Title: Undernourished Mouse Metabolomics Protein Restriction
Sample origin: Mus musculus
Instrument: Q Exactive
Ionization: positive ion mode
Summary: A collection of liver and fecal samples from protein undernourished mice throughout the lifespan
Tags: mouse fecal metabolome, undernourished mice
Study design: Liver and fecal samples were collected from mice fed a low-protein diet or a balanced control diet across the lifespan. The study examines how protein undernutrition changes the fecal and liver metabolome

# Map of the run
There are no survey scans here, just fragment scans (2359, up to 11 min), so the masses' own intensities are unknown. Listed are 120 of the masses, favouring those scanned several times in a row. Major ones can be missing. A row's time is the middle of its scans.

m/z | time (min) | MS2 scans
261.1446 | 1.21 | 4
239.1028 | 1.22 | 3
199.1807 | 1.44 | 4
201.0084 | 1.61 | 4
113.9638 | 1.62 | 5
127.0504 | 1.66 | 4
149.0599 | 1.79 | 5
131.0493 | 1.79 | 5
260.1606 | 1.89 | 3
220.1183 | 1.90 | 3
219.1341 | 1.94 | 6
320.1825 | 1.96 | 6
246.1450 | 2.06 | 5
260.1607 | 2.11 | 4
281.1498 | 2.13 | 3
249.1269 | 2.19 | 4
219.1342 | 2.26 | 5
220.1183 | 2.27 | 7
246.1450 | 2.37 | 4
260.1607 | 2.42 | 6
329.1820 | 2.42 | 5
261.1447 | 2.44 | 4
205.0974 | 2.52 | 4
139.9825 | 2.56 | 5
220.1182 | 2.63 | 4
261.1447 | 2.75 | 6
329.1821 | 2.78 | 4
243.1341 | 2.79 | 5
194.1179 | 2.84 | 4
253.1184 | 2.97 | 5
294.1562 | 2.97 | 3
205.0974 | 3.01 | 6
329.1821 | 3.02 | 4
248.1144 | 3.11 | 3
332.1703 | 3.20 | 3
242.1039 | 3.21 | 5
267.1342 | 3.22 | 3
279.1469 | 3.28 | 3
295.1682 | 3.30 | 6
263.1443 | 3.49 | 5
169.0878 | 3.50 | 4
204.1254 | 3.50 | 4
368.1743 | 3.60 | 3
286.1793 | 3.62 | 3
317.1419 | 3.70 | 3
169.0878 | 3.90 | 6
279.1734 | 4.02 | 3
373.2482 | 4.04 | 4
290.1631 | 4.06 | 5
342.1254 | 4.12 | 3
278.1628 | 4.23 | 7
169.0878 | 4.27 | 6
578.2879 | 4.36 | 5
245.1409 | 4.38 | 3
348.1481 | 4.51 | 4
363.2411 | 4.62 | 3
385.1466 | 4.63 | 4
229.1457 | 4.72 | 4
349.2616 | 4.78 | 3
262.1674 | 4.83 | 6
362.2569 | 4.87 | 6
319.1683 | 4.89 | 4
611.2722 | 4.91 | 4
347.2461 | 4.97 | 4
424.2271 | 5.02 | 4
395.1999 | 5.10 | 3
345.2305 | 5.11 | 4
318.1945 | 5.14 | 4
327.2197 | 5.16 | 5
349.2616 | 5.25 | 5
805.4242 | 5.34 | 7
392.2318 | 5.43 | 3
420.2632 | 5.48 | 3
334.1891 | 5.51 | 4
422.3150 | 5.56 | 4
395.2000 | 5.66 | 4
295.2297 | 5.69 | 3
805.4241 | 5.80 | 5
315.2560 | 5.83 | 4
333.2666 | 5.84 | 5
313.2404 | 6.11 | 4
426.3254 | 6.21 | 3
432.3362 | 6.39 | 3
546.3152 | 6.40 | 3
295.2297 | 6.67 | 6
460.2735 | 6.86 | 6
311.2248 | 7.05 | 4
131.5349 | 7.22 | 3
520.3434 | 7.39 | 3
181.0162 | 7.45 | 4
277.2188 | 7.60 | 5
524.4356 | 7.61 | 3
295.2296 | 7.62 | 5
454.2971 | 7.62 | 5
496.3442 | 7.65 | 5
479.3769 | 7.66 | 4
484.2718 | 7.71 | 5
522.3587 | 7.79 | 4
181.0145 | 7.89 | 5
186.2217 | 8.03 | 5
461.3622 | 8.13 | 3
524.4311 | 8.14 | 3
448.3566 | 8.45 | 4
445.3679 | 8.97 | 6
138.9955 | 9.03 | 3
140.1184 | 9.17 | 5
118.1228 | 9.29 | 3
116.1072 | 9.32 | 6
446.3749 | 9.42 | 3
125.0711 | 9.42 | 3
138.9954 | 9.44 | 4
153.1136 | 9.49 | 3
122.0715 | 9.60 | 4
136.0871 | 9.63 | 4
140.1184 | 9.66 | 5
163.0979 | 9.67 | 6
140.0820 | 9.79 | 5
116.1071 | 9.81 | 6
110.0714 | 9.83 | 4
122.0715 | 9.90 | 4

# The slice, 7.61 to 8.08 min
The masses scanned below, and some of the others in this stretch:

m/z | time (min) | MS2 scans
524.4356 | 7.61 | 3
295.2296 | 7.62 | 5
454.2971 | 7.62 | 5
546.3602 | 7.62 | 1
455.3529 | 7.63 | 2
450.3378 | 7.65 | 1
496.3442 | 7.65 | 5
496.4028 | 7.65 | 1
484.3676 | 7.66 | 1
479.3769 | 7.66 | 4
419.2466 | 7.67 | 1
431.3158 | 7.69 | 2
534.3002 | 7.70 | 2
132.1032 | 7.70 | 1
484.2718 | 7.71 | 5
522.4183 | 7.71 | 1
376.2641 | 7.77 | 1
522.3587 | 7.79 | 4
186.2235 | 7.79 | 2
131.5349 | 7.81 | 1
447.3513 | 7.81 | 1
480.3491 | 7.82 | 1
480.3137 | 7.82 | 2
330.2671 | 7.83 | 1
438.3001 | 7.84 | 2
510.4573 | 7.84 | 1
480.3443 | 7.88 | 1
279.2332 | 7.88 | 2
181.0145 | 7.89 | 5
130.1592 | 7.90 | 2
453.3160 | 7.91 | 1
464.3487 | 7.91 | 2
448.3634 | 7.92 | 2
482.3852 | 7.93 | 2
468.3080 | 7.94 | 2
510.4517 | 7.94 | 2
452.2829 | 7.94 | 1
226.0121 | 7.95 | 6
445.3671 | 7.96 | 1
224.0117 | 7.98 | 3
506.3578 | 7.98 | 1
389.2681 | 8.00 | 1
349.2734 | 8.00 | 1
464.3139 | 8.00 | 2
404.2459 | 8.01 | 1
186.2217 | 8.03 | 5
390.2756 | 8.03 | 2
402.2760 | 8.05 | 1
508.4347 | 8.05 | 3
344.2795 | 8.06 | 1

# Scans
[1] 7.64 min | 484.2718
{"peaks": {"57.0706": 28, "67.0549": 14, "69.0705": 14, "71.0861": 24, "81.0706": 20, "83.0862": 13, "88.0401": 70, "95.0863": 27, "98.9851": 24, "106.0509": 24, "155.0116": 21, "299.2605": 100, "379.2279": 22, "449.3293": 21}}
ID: A weak lead: LPS 15:0, C21H42NO9P, [M+H]+. This scan alone may not settle the call.
Fragment ions: 379.2279 = C18H36O6P+; 299.2605 = C18H35O3+; 155.0116 = C3H8O5P+; 106.0509 = C3H8NO3+; 98.9851 = H4O4P+; 95.0863 = C7H11+; 88.0401 = C3H6NO2+; 83.0862 = C6H11+; 81.0706 = C6H9+; 71.0861 = C5H11+; 69.0705 = C5H9+; 67.0549 = C5H7+; 57.0706 = C4H9+

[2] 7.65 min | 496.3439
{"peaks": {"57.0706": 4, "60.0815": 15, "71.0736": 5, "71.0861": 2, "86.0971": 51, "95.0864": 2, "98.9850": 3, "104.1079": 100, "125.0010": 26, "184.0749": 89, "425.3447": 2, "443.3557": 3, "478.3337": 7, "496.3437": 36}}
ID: Level 3: LPC 16:0 | C24H50NO7P | [M+H]+.
Fragment ions: 496.3437 = C24H51NO7P+ precursor; 478.3337 = C24H49NO6P+; 125.0010 = C2H6O4P+; 104.1079 = C5H14NO+; 86.0971 = C5H12N+; 60.0815 = C3H10N+; 57.0706 = C4H9+

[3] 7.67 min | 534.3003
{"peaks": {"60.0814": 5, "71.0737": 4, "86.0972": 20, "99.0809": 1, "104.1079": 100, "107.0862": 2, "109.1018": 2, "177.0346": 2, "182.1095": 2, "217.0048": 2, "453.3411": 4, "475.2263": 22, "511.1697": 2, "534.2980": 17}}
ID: Comes out with scan 2, and together they fit one molecule, C24H50NO7P, as [M+H]+ there and [M+K]+ here. Probably LPC 16:0, C24H50NO7P, as [M+K]+.
Fragment ions: 534.2980 = C24H50KNO7P+ precursor; 475.2263 = C21H41KO7P+; 104.1079 = C5H14NO+; 86.0972 = C5H12N+; 60.0814 = C3H10N+

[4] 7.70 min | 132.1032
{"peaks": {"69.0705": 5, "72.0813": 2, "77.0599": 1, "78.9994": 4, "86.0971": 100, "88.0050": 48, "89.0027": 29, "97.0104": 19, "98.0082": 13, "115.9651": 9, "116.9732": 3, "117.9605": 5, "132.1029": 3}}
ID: Composition C6H14NO2+; not identified further. This scan alone may not settle the call. Some main peaks are unassigned, so the spectrum may be mixed.

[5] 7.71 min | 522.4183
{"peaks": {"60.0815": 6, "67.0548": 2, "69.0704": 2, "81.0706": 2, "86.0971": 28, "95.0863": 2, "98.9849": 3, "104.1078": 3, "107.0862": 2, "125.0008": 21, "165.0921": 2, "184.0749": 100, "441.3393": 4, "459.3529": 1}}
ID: By mass alone: 86.0971 C5H12N+, 60.0815 C3H10N+. No formula scored well. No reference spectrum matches.

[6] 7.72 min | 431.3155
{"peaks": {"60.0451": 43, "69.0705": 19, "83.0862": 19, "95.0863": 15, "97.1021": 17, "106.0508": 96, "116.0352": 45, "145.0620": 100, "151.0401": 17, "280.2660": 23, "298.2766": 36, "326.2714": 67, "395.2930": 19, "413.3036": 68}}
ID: Tentative composition C22H43N2O6+. This scan alone may not settle the call.
Fragment ions: 413.3036 = C22H41N2O5+; 395.2930 = C22H39N2O4+; 326.2714 = C19H36NO3+; 298.2766 = C18H36NO2+; 280.2660 = C18H34NO+; 151.0401 = C8H7O3+; 145.0620 = C5H9N2O3+; 116.0352 = C4H6NO3+; 106.0508 = C3H8NO3+; 97.1021 = C7H13+; 95.0863 = C7H11+; 83.0862 = C6H11+; 69.0705 = C5H9+; 60.0451 = C2H6NO+

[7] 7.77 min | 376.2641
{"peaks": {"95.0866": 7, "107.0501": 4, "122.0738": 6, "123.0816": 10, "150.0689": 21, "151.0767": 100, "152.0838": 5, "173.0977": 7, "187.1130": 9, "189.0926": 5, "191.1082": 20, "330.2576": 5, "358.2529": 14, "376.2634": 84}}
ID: Ion C21H34N3O3+, likely [M+H]+ of C21H33N3O3; structure open.
Fragment ions: 376.2634 = C21H34N3O3+ precursor; 358.2529 = C21H32N3O2+; 330.2576 = C20H32N3O+; 191.1082 = C12H15O2+; 189.0926 = C12H13O2+; 187.1130 = C13H15O+; 173.0977 = C12H13O+; 152.0838 = C7H10N3O+; 151.0767 = C9H11O2+; 123.0816 = C8H11O+; 107.0501 = C7H7O+; 95.0866 = C7H11+

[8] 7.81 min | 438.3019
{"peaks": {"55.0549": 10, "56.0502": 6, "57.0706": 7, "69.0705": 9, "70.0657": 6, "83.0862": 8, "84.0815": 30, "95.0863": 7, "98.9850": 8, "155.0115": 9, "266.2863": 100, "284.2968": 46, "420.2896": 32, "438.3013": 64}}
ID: Tentative: LPE O-16:1 (C21H44NO6P, [M+H]+). Compound class: ether lysophosphatidylethanolamine.
Fragment ions: 438.3013 = C21H45NO6P+ precursor; 420.2896 = C21H43NO5P+; 284.2968 = C18H38NO+; 266.2863 = C18H36N+; 155.0115 = C3H8O5P+; 98.9850 = H4O4P+; 95.0863 = C7H11+; 84.0815 = C5H10N+; 83.0862 = C6H11+

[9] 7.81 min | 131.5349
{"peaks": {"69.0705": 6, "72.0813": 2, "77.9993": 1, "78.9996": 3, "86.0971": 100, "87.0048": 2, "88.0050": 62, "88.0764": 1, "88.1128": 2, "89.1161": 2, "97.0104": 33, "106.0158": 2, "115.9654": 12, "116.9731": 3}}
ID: No formula scored well. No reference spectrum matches.

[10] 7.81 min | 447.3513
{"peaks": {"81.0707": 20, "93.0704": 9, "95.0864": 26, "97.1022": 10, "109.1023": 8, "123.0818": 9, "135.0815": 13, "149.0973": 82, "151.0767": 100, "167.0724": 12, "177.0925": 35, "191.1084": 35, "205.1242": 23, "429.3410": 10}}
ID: [M+H]+ of C28H46O4; a weak lead is 13'-Carboxy-gamma-tocopherol, Cc1c(O)cc2c(c1C)OC(C)(CCCC(C)CCCC(C)CCCC(C)C(=O)O)CC2 or something close to it. Likely class: Prenol lipids.
Fragment ions: 429.3410 = C28H45O3+; 205.1242 = C13H17O2+; 191.1084 = C12H15O2+; 177.0925 = C11H13O2+; 167.0724 = C9H11O3+; 151.0767 = C9H11O2+; 149.0973 = C10H13O+; 135.0815 = C9H11O+; 123.0818 = C8H11O+; 109.1023 = C8H13+; 97.1022 = C7H13+; 95.0864 = C7H11+; 93.0704 = C7H9+; 81.0707 = C6H9+

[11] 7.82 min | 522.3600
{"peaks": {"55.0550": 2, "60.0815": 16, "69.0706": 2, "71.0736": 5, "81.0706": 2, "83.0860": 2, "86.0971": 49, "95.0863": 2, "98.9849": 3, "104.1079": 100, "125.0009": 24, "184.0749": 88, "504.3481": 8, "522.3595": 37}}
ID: Fragments are those of a lysophosphatidylcholine. Mass fits LPC 18:1, C26H52NO7P, as [M+H]+.
Fragment ions: 522.3595 = C26H53NO7P+ precursor; 504.3481 = C26H51NO6P+; 125.0009 = C2H6O4P+; 104.1079 = C5H14NO+; 86.0971 = C5H12N+; 60.0815 = C3H10N+

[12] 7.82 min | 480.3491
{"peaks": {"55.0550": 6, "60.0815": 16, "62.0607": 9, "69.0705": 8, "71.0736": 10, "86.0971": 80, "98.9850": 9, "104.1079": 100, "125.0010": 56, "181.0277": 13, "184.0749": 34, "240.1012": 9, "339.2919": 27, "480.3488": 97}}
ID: Composition C24H51NO6P+; not identified further. Likely class: Glycerophospholipids.
Fragment ions: 480.3488 = C24H51NO6P+ precursor; 339.2919 = C21H39O3+; 125.0010 = C2H6O4P+; 104.1079 = C5H14NO+; 98.9850 = H4O4P+; 86.0971 = C5H12N+; 69.0705 = C5H9+; 62.0607 = C2H8NO+; 60.0815 = C3H10N+; 55.0550 = C4H7+

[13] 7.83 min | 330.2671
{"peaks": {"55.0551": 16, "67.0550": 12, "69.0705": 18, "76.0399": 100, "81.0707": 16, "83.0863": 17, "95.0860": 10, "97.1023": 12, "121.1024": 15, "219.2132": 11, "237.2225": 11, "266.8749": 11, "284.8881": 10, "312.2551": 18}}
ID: Neutral formula C18H35NO4 ([M+H]+); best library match 3-hydroxyhexadecanoyl glycine, SMILES CCCCCCCCCCCCCC(O)CC(=O)NCC(=O)O. Chain isomers are possible.
Fragment ions: 312.2551 = C18H34NO3+; 237.2225 = C16H29O+; 219.2132 = C16H27+; 121.1024 = C9H13+; 97.1023 = C7H13+; 95.0860 = C7H11+; 83.0863 = C6H11+; 81.0707 = C6H9+; 76.0399 = C2H6NO2+; 69.0705 = C5H9+; 67.0550 = C5H7+; 55.0551 = C4H7+

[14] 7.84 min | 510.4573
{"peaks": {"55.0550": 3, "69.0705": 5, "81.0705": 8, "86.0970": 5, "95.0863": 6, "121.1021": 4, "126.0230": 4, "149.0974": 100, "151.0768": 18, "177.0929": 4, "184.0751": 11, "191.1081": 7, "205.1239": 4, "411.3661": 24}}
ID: By mass alone: 69.0705 C5H9+. Candidate ion formulas, none certain: C31H60NO4+ 0.34. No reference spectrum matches.

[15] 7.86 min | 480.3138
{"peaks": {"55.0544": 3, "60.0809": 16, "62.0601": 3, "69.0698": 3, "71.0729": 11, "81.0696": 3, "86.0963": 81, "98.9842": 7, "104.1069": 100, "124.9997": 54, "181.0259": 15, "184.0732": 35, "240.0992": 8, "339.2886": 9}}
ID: Composition C23H47NO7P+; not identified further.
Fragment ions: 339.2886 = C21H39O3+; 240.0992 = C8H19NO5P+; 184.0732 = C5H15NO4P+; 181.0259 = C5H10O5P+; 124.9997 = C2H6O4P+; 104.1069 = C5H14NO+; 98.9842 = H4O4P+; 86.0963 = C5H12N+; 60.0809 = C3H10N+

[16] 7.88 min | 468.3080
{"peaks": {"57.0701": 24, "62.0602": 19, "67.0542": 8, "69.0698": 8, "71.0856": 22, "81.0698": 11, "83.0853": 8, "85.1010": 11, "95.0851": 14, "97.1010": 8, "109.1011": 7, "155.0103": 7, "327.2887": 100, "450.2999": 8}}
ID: Composition C22H47NO7P+; not identified further. Likely class: Glycerophospholipids. This scan alone may not settle the call.
Fragment ions: 450.2999 = C22H45NO6P+; 327.2887 = C20H39O3+; 155.0103 = C3H8O5P+; 109.1011 = C8H13+; 97.1010 = C7H13+; 95.0851 = C7H11+; 85.1010 = C6H13+; 83.0853 = C6H11+; 81.0698 = C6H9+; 71.0856 = C5H11+; 69.0698 = C5H9+; 67.0542 = C5H7+; 62.0602 = C2H8NO+; 57.0701 = C4H9+

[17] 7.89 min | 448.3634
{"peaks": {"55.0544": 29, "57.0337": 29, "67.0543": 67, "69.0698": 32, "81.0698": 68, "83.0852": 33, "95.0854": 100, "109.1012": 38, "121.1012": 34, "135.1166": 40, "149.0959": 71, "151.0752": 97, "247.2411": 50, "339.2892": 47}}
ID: [M+NH4]+ of C24H46O6; a weak lead is Diglyceryl monooleate, CCCCCCCCC=CCCCCCCCC(=O)OCC(O)COCC(O)CO or something close to it.
Chance of each structure for C24H46O6 [M+NH4]+: Diglyceryl monooleate, CCCCCCCCC=CCCCCCCCC(=O)OCC(O)COCC(O)CO: 0.28; [2-(2,3-dihydroxypropoxy)-3-hydroxypropyl] octadec-9-enoate, CCCCCCCCC=CCCCCCCCC(=O)OCC(CO)OCC(O)CO: 0.09; CCCCCCCCC=CCCCCCCCC(=O)OC(CO)COCC(O)CO: 0.06; other: 0.57
Fragment ions: 339.2892 = C21H39O3+; 151.0752 = C9H11O2+; 149.0959 = C10H13O+; 135.1166 = C10H15+; 121.1012 = C9H13+; 109.1012 = C8H13+; 95.0854 = C7H11+; 83.0852 = C6H11+; 81.0698 = C6H9+; 69.0698 = C5H9+; 67.0543 = C5H7+; 57.0337 = C3H5O+; 55.0544 = C4H7+

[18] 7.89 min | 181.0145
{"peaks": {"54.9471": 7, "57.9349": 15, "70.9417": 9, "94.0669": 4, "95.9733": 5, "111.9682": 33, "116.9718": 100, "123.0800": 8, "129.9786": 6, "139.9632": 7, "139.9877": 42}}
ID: Reads as inorganic or metal-containing ion.

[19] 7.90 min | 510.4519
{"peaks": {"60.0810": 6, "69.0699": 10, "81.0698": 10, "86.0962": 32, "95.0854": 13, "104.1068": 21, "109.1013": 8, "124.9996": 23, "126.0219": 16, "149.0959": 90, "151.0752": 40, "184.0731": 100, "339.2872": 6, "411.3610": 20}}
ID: By mass alone: 104.1068 C5H14NO+, 86.0962 C5H12N+, 69.0699 C5H9+, 60.0810 C3H10N+. No formula scored well. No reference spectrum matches.

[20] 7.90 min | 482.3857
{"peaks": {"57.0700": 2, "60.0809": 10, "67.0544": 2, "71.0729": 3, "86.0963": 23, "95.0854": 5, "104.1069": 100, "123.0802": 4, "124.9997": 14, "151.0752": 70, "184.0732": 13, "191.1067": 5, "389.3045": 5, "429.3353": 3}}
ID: Composition C28H52NO5+; not identified further. This scan alone may not settle the call.
Fragment ions: 389.3045 = C25H41O3+; 191.1067 = C12H15O2+; 151.0752 = C9H11O2+; 95.0854 = C7H11+

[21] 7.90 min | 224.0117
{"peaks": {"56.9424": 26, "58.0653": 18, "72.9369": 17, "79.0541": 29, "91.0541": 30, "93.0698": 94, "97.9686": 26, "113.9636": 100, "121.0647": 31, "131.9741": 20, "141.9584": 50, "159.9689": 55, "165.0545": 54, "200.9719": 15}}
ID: Reads as inorganic or metal-containing ion.

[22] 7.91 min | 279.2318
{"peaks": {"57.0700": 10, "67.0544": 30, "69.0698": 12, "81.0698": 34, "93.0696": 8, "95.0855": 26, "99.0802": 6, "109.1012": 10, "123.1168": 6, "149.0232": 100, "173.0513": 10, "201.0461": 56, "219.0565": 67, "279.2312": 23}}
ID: Composition C18H31O2+; not identified further.

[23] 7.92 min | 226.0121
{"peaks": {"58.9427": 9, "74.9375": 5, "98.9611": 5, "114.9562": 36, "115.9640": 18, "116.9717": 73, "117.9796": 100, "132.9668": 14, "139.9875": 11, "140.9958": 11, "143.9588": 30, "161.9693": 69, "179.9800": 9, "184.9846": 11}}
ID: Reads as inorganic or metal-containing ion.

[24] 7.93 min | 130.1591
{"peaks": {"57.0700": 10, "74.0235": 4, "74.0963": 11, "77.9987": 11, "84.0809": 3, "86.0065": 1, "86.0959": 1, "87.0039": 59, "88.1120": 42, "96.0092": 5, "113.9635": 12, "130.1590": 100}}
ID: Composition C8H20N+; not identified further. May be an in-source fragment.

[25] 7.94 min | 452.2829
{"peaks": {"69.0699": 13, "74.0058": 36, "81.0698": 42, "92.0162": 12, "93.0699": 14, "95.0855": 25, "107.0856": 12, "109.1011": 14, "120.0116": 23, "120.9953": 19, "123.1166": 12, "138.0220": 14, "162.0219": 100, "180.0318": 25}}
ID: Tentatively CC(=O)NC(CS(=O)CC=C(C)CCC=C(C)CCC=C(C)CCC=C(C)C)C(=O)O (C25H41NO4S, [M+H]+).
Chance of each structure for C25H41NO4S [M+H]+: CC(=O)NC(CS(=O)CC=C(C)CCC=C(C)CCC=C(C)CCC=C(C)C)C(=O)O: 0.53; other: 0.47
Fragment ions: 162.0219 = C5H8NO3S+; 138.0220 = C3H8NO3S+; 123.1166 = C9H15+; 120.9953 = C3H5O3S+; 120.0116 = C3H6NO2S+; 109.1011 = C8H13+; 107.0856 = C8H11+; 95.0855 = C7H11+; 93.0699 = C7H9+; 92.0162 = C2H6NOS+; 81.0698 = C6H9+; 74.0058 = C2H4NS+; 69.0699 = C5H9+

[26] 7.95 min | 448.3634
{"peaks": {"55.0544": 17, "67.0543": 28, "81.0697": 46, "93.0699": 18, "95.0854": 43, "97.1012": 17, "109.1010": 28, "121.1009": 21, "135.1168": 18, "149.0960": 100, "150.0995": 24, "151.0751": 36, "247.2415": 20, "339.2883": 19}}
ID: [M+NH4]+ of C24H46O6; a weak lead is Diglyceryl monooleate, CCCCCCCCC=CCCCCCCCC(=O)OCC(O)COCC(O)CO or something close to it. Likely class: Glycerolipids.
Chance of each structure for C24H46O6 [M+NH4]+: Diglyceryl monooleate, CCCCCCCCC=CCCCCCCCC(=O)OCC(O)COCC(O)CO: 0.28; [2-(2,3-dihydroxypropoxy)-3-hydroxypropyl] octadec-9-enoate, CCCCCCCCC=CCCCCCCCC(=O)OCC(CO)OCC(O)CO: 0.09; CCCCCCCCC=CCCCCCCCC(=O)OC(CO)COCC(O)CO: 0.06; other: 0.57
Fragment ions: 339.2883 = C21H39O3+; 151.0751 = C9H11O2+; 149.0960 = C10H13O+; 135.1168 = C10H15+; 121.1009 = C9H13+; 109.1010 = C8H13+; 97.1012 = C7H13+; 95.0854 = C7H11+; 93.0699 = C7H9+; 81.0697 = C6H9+; 67.0543 = C5H7+; 55.0544 = C4H7+

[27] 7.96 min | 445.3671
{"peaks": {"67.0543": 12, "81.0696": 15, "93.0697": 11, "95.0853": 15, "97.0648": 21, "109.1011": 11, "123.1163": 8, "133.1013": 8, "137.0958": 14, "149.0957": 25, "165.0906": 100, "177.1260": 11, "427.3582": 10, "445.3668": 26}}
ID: Tentative composition C29H49O3+.
Fragment ions: 445.3668 = C29H49O3+ precursor; 427.3582 = C29H47O2+; 165.0906 = C10H13O2+; 149.0957 = C10H13O+; 137.0958 = C9H13O+; 133.1013 = C10H13+; 123.1163 = C9H15+; 109.1011 = C8H13+; 97.0648 = C6H9O+; 95.0853 = C7H11+; 93.0697 = C7H9+; 81.0696 = C6H9+; 67.0543 = C5H7+

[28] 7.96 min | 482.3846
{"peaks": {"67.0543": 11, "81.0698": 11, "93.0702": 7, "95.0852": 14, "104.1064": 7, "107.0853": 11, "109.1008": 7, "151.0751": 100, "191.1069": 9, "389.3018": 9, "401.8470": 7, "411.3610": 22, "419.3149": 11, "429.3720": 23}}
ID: Ion C28H52NO5+, likely [M+NH4]+ of C28H48O5; structure open.
Fragment ions: 419.3149 = C26H43O4+; 191.1069 = C12H15O2+; 151.0751 = C9H11O2+; 109.1008 = C8H13+; 107.0853 = C8H11+; 95.0852 = C7H11+; 93.0702 = C7H9+; 81.0698 = C6H9+; 67.0543 = C5H7+

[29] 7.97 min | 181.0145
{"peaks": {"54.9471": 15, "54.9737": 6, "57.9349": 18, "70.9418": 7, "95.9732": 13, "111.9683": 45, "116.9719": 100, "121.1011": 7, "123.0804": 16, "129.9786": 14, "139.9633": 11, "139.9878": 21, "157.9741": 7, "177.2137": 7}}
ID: Reads as inorganic or metal-containing ion.

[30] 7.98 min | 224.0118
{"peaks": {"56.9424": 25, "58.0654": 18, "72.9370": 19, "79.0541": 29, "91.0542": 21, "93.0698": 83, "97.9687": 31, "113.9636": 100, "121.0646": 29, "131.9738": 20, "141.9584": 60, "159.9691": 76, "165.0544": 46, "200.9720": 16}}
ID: Reads as inorganic or metal-containing ion.

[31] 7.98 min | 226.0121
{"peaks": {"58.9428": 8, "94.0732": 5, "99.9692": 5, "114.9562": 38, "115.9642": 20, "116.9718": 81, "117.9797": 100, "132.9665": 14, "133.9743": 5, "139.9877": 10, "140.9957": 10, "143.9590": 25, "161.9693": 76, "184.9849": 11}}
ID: Reads as inorganic or metal-containing ion.

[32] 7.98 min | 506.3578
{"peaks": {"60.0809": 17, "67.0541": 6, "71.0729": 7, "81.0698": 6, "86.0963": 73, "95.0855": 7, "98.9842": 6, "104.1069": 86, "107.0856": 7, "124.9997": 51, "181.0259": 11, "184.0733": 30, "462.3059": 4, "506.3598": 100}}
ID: Tentative composition C26H53NO6P+. Another ion of the same compound would help confirm this.
Fragment ions: 506.3598 = C26H53NO6P+ precursor; 462.3059 = C23H45NO6P+; 184.0733 = C5H15NO4P+; 181.0259 = C5H10O5P+; 124.9997 = C2H6O4P+; 107.0856 = C8H11+; 104.1069 = C5H14NO+; 98.9842 = H4O4P+; 95.0855 = C7H11+; 86.0963 = C5H12N+; 81.0698 = C6H9+; 67.0541 = C5H7+; 60.0809 = C3H10N+

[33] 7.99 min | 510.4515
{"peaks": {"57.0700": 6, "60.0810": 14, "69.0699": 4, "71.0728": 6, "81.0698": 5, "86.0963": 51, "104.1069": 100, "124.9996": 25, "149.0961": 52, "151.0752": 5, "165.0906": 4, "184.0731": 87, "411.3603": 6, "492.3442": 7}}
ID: By mass alone: 104.1069 C5H14NO+, 86.0963 C5H12N+, 60.0810 C3H10N+, 57.0700 C4H9+. No formula scored well. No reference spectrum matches.

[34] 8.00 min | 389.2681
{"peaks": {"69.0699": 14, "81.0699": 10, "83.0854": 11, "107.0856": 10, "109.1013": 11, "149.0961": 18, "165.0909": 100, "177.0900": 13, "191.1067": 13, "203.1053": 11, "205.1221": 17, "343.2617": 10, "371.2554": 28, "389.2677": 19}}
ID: Ion C24H37O4+, likely [M+H]+ of C24H36O4; structure open. Likely class: Prenol lipids.
Chance of each structure for C24H36O4 [M+H]+: CC(=CCCC(C)CCCC1(C)CCc2c(C)c(O)c(C)c(C)c2O1)C(=O)O (in silico): 0.15; other: 0.85
Fragment ions: 389.2677 = C24H37O4+ precursor; 343.2617 = C23H35O2+; 205.1221 = C13H17O2+; 191.1067 = C12H15O2+; 165.0909 = C10H13O2+; 149.0961 = C10H13O+; 109.1013 = C8H13+; 107.0856 = C8H11+; 83.0854 = C6H11+; 81.0699 = C6H9+; 69.0699 = C5H9+

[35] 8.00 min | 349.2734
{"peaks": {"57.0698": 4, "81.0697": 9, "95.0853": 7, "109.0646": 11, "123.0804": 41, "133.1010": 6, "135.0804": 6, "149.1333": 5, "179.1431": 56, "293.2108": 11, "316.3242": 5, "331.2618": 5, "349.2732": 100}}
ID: Tentative composition C22H37O3+.
Chance of each structure for C22H36O3 [M+H]+: CCCC=Cc1oc(CCCCCCCCCCC(=O)O)c(C)c1C: 0.09; 12,15-Epoxy-13,14-dimethyleicosa-10,12,14-trienoic acid, CCCCCc1oc(C=CCCCCCCCCC(=O)O)c(C)c1C: 0.07; other: 0.84
Fragment ions: 349.2732 = C22H37O3+ precursor; 331.2618 = C22H35O2+; 293.2108 = C18H29O3+; 179.1431 = C12H19O+; 149.1333 = C11H17+; 135.0804 = C9H11O+; 133.1010 = C10H13+; 123.0804 = C8H11O+; 109.0646 = C7H9O+; 95.0853 = C7H11+; 81.0697 = C6H9+; 57.0698 = C4H9+

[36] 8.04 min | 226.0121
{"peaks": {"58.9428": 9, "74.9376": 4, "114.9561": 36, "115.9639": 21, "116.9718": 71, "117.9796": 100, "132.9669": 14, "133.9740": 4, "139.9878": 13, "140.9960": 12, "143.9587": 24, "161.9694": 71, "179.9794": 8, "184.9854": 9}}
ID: Reads as inorganic or metal-containing ion.

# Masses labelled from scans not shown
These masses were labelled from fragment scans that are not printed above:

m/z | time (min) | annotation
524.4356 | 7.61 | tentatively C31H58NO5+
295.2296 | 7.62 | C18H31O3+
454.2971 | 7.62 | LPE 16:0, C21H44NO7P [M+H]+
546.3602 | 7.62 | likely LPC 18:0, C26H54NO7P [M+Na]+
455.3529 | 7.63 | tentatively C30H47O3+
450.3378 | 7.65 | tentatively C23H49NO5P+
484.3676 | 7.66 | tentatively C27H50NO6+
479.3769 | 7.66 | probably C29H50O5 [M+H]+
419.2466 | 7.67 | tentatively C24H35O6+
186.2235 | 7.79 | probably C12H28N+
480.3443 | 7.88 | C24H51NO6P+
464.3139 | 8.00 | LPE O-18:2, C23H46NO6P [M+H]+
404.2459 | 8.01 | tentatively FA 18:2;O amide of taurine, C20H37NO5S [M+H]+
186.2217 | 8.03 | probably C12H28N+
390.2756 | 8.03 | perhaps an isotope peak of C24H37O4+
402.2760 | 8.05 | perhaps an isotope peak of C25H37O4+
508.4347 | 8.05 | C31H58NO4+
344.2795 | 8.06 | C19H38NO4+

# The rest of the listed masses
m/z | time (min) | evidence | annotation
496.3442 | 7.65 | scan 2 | LPC 16:0, C24H50NO7P [M+H]+
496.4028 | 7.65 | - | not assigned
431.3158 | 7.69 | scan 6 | tentatively C22H43N2O6+
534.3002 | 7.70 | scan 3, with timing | probably [M+K]+ of the molecule that gives 496.3442 (LPC 16:0)
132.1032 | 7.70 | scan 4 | probably C6H14NO2+ (the spectrum may be mixed)
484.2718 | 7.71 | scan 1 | tentatively LPS 15:0, C21H42NO9P [M+H]+
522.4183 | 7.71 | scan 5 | not assigned
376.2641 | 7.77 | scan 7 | probably C21H33N3O3 [M+H]+
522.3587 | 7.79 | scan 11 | LPC 18:1, C26H52NO7P [M+H]+
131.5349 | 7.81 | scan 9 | not assigned
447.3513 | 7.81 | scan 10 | tentatively 13'-Carboxy-gamma-tocopherol or an isomer, C28H46O4 [M+H]+
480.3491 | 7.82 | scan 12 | C24H51NO6P+
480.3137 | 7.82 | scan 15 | C23H47NO7P+
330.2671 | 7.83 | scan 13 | putatively 3-hydroxyhexadecanoyl glycine or an isomer, C18H35NO4 [M+H]+
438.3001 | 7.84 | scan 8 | tentatively LPE O-16:1 or an isomer, C21H44NO6P [M+H]+
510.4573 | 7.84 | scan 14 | not assigned
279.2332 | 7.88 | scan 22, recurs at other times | probably C18H31O2+ (perhaps background, or a peak's tail)
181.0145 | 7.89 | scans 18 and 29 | probably an inorganic or metal-containing ion
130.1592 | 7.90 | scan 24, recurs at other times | probably C8H20N+ (perhaps background, or a peak's tail)
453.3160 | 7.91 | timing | probably [M+Na]+ of the molecule that gives 448.3634 (tentatively Diglyceryl monooleate or an isomer)
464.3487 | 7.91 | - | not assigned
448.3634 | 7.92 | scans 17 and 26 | tentatively Diglyceryl monooleate or an isomer, C24H46O6 [M+NH4]+
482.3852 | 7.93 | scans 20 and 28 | probably C28H48O5 [M+NH4]+
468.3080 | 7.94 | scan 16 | probably C22H47NO7P+
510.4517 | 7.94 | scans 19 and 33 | not assigned
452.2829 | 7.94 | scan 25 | tentatively CC(=O)NC(CS(=O)CC=C(C)CCC=C(C)CCC=C(C)CCC=C(C)C)C(=O)O, C25H41NO4S [M+H]+
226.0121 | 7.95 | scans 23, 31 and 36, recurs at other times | probably an inorganic or metal-containing ion (perhaps background, or a peak's tail)
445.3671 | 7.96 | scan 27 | tentatively C29H49O3+
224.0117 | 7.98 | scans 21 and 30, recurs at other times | probably an inorganic or metal-containing ion (perhaps background, or a peak's tail)
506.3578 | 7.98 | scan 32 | tentatively C26H53NO6P+
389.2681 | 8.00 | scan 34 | probably C24H36O4 [M+H]+
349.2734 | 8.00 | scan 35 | tentatively C22H37O3+

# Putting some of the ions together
- At 7.65 min, 2 masses probably come from one molecule, LPC 16:0 (C24H50NO7P): 496.3442 [M+H]+ and 534.3002 [M+K]+.
- At 7.92 min, 2 masses probably come from one molecule, tentatively Diglyceryl monooleate or an isomer (C24H46O6): 448.3634 [M+NH4]+ and 453.3160 [M+Na]+.